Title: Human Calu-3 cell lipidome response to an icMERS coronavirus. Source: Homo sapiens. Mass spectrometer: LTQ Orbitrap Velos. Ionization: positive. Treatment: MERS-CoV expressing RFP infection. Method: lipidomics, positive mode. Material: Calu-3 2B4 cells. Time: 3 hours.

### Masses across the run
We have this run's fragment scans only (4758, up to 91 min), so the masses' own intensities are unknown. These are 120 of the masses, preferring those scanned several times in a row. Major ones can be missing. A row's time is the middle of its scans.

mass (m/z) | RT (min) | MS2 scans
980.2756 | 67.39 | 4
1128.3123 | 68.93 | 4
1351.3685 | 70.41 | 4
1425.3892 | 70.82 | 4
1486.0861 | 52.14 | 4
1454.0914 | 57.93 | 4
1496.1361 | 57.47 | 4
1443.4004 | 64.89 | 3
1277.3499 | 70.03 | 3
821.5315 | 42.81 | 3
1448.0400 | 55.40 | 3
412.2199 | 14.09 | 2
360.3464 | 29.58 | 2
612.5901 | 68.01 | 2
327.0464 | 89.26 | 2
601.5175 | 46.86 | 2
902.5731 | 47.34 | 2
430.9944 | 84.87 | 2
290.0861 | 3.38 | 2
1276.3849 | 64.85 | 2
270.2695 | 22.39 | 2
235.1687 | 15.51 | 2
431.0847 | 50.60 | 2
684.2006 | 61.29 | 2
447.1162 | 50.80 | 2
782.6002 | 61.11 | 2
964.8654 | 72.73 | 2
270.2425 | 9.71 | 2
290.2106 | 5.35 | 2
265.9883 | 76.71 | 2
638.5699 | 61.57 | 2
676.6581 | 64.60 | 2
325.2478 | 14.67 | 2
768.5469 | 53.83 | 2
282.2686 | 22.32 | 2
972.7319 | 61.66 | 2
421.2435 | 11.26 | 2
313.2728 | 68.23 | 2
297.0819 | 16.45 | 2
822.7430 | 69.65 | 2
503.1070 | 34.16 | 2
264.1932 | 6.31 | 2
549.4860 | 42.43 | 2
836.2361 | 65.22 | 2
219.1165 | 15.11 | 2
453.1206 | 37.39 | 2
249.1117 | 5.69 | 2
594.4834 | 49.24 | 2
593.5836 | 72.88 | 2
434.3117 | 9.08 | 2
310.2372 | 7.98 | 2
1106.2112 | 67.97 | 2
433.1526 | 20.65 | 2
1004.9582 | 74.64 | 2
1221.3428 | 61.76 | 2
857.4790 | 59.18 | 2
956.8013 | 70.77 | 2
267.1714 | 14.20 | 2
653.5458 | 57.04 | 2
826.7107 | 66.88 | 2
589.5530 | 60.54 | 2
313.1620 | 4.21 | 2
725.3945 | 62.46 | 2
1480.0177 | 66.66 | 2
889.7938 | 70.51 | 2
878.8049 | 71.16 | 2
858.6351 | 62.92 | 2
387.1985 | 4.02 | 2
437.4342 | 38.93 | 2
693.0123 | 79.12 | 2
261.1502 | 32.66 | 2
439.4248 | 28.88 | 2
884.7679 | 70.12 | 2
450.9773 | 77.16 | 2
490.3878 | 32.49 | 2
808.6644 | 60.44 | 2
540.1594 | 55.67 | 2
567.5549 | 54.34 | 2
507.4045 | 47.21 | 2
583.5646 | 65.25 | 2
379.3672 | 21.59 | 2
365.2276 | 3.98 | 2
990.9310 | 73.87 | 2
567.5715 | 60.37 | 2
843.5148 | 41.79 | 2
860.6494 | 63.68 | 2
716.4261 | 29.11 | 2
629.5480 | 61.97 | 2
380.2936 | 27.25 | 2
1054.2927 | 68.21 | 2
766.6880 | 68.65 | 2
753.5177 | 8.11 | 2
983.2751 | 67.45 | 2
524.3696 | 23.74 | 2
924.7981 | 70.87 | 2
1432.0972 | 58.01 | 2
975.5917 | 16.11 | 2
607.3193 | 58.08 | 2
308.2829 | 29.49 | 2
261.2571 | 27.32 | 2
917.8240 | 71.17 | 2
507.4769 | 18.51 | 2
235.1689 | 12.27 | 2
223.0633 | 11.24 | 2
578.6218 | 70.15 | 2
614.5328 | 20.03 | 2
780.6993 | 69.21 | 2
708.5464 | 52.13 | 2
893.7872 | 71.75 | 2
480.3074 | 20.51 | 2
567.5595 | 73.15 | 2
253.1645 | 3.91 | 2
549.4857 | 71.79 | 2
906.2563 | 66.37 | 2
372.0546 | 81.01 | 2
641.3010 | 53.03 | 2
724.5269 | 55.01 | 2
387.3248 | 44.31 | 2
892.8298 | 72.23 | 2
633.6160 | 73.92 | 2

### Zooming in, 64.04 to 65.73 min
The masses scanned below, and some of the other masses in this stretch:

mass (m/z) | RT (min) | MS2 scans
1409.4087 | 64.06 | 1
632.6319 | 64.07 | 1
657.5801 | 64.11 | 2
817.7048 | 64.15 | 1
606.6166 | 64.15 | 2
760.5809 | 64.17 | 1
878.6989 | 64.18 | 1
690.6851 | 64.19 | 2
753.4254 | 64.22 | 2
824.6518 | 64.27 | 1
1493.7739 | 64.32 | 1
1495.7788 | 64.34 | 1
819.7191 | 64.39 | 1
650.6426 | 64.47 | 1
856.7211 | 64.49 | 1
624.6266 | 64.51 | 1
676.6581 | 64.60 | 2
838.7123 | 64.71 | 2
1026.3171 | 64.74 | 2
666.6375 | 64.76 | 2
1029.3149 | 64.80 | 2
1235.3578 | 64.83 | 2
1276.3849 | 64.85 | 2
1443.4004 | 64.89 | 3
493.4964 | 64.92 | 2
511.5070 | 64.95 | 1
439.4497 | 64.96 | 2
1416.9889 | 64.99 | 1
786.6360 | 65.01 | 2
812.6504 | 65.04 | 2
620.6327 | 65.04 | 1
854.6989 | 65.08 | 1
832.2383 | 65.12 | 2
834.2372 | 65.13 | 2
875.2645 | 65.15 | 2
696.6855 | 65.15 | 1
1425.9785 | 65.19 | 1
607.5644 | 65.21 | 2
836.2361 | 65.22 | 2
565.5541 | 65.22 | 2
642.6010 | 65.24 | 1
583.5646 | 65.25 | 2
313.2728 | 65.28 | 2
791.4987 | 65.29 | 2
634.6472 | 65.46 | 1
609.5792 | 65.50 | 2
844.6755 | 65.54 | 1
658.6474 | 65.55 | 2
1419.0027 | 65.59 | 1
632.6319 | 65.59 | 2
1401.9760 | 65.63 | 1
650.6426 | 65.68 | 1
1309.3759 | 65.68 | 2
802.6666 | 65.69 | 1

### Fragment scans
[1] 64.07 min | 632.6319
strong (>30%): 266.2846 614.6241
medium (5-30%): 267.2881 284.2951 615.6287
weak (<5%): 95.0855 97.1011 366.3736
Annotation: Ion formula C42H82NO2+; adduct and structure open.
Peak formulas, by exact mass: 266.2846 C18H36N+ | 284.2951 C18H38NO+ | 366.3736 C24H48NO+ | 614.6241 C42H80NO+ (H2O lost)

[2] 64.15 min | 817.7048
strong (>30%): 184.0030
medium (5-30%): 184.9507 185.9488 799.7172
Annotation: Best ion formula, uncertain: C47H96N2O6P+. The selected precursor is its M+2 isotope peak.

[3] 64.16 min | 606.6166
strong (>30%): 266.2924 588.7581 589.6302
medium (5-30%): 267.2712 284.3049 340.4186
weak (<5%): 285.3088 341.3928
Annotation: Ion formula C40H80NO2+; adduct and structure open. This scan alone may not settle the call. Much of the strong signal is not assigned to this ion.

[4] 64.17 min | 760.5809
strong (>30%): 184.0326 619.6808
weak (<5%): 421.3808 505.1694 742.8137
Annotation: Best ion formula, uncertain: C42H83NO8P+. This scan alone may not settle the call.

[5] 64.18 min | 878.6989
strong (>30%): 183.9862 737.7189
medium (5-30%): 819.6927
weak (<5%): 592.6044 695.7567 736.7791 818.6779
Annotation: Best ion formula, uncertain: C52H97NO7P+. Another ion of the same compound would help confirm this.

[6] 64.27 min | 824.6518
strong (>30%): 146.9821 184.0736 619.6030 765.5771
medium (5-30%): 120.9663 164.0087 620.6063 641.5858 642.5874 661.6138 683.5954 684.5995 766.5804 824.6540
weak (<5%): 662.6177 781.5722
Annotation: A weak lead: PC O-38:1, C46H92NO7P, [M+Na]+.
Peak formulas, by exact mass: 146.9821 C2H5NaO4P+ | 164.0087 C2H8NNaO4P+ | 765.5771 C43H83NaO7P+ (C3H9N lost) | 824.6540 C46H92NNaO7P+ precursor

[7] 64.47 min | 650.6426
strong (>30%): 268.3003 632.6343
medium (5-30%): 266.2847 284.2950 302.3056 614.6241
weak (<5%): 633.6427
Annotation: A weak lead: Cer 42:1;O2, C42H83NO3, [M+H]+.
Peak formulas, by exact mass: 266.2847 C18H36N+ | 268.3003 C18H38N+ | 284.2950 C18H38NO+ | 302.3056 C18H40NO2+ | 614.6241 C42H80NO+ (2 H2O lost) | 632.6343 C42H82NO2+ (H2O lost)

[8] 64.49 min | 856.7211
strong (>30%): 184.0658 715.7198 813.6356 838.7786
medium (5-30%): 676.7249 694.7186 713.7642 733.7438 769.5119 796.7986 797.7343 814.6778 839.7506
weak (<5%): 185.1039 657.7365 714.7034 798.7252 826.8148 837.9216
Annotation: Best ion formula, uncertain: C50H98NO9+. This scan alone may not settle the call. Much of the strong signal is not assigned to this ion.

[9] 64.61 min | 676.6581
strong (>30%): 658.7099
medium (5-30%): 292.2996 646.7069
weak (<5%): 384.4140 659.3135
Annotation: Reads as inorganic or metal-containing ion. This scan alone may not settle the call.

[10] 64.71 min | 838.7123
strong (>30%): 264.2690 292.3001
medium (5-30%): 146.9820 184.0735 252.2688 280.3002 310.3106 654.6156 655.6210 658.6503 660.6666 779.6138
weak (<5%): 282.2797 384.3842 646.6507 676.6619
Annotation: HexCer 44:2;O2, C50H95NO8, [M+H]+; hexosylceramide by its class-specific fragments.
Peak formulas, by exact mass: 252.2688 C17H34N+ | 264.2690 C18H34N+ | 280.3002 C19H38N+ | 292.3001 C20H38N+ | 310.3106 C20H40NO+ | 646.6507 C43H84NO2+ | 658.6503 C44H84NO2+ | 660.6666 C44H86NO2+ | 676.6619 C44H86NO3+

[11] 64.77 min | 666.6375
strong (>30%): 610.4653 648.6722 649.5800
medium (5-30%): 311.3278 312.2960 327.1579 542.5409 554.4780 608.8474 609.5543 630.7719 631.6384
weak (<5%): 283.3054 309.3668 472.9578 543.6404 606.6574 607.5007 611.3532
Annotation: Best ion formula, uncertain: C42H84NO4+. Much of the strong signal is not assigned to this ion.

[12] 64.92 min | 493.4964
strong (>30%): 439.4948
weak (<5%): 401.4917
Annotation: Best ion formula, uncertain: C33H65O2+. This scan alone may not settle the call. Much of the strong signal is not assigned to this ion.

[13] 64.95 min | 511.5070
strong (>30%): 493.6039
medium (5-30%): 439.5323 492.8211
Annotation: Ion formula C33H67O3+; adduct and structure open. This scan alone may not settle the call.

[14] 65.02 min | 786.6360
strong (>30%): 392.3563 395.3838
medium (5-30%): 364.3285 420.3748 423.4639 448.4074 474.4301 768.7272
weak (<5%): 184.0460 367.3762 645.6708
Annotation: A weak lead: PE O-40:2, C45H88NO7P, [M+H]+. This scan alone may not settle the call.
Peak formulas, by exact mass: 474.4301 C31H56NO2+

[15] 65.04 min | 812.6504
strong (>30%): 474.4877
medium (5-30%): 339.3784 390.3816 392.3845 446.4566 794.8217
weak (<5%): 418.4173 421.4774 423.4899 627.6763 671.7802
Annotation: Ion formula C47H91NO7P+; adduct and structure open. This scan alone may not settle the call.

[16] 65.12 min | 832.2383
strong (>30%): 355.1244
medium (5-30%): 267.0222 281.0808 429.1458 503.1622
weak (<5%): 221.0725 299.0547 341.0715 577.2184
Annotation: Reads as siloxane background ion. This scan alone may not settle the call.

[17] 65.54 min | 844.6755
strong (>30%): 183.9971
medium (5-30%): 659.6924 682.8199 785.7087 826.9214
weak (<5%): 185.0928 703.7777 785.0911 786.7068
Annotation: Best ion formula, uncertain: C48H95NO8P+. This scan alone may not settle the call. Much of the strong signal is not assigned to this ion.

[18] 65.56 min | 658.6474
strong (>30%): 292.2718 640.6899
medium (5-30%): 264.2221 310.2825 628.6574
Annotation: Ion formula C44H84NO2+; adduct and structure open. This scan alone may not settle the call. Much of the strong signal is not assigned to this ion.

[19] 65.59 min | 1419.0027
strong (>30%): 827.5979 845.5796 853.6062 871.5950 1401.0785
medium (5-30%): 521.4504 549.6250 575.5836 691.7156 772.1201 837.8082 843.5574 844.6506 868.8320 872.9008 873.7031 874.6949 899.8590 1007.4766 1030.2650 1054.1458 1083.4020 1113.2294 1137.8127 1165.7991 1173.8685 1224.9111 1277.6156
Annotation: Best ion formula, uncertain: C77H146NO17P2+. Much of the strong signal is not assigned to this ion.

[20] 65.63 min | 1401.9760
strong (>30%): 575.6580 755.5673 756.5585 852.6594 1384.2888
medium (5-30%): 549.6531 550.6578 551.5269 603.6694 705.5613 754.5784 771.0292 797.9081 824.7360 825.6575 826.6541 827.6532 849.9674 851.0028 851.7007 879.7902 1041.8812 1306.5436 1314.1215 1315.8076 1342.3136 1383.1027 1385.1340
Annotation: Best ion formula, uncertain: C77H143O17P2+. Another ion of the same compound would help confirm this. Much of the strong signal is not assigned to this ion.

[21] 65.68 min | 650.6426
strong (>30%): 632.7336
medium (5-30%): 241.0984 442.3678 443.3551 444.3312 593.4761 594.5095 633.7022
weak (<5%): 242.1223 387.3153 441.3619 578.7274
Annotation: Ion formula C42H84NO3+; adduct and structure open. This scan alone may not settle the call.

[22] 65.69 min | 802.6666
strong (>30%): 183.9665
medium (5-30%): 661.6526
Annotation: Best ion formula, uncertain: C46H93NO7P+. This scan alone may not settle the call. Much of the strong signal is not assigned to this ion.

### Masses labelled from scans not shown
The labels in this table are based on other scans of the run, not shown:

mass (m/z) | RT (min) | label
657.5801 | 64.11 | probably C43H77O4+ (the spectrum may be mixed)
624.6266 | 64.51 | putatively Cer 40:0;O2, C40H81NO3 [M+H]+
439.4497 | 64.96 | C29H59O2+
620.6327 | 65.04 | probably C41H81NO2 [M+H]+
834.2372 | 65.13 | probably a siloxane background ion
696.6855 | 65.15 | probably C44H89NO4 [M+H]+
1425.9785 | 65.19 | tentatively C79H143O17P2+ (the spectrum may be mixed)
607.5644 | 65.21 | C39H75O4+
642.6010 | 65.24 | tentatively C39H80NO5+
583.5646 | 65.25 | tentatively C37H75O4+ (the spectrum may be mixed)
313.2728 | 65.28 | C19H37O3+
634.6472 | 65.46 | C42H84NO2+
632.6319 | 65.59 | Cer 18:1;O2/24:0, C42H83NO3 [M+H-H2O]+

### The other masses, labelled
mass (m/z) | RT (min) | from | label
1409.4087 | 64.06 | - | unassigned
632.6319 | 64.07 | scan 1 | C42H82NO2+
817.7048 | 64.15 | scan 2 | perhaps an isotope peak of C47H96N2O6P+
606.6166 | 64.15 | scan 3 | probably C40H80NO2+ (the spectrum may be mixed)
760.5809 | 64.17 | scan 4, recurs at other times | tentatively C42H83NO8P+ (perhaps background, or a peak's tail)
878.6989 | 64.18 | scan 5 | tentatively C52H97NO7P+
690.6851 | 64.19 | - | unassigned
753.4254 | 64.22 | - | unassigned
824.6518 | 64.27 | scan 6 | tentatively PC O-38:1, C46H92NO7P [M+Na]+
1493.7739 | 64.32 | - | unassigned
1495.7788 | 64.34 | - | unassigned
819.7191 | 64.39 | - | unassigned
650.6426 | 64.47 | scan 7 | tentatively Cer 42:1;O2, C42H83NO3 [M+H]+
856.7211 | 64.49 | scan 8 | tentatively C50H98NO9+ (the spectrum may be mixed)
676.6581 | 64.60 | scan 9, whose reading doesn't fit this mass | unassigned
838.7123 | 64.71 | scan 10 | HexCer 44:2;O2, C50H95NO8 [M+H]+
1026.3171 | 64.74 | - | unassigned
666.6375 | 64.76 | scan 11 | tentatively C42H84NO4+ (the spectrum may be mixed)
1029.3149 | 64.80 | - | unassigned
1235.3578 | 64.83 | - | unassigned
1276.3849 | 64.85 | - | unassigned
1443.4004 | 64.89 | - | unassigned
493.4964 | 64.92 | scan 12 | tentatively C33H65O2+ (the spectrum may be mixed)
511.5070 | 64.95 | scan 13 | probably C33H67O3+
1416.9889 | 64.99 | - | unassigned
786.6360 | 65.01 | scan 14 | tentatively PE O-40:2, C45H88NO7P [M+H]+
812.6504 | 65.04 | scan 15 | probably C47H91NO7P+
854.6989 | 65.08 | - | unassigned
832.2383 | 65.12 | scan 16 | probably a siloxane background ion
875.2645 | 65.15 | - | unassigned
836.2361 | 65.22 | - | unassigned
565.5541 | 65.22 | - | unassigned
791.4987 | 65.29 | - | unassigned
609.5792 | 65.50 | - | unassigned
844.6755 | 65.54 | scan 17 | tentatively C48H95NO8P+ (the spectrum may be mixed)
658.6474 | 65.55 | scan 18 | probably C44H84NO2+ (the spectrum may be mixed)
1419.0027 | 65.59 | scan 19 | tentatively C77H146NO17P2+ (the spectrum may be mixed)
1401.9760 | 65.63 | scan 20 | tentatively C77H143O17P2+ (the spectrum may be mixed)
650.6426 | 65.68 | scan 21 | probably C42H84NO3+
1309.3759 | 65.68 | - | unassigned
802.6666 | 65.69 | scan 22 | tentatively C46H93NO7P+ (the spectrum may be mixed)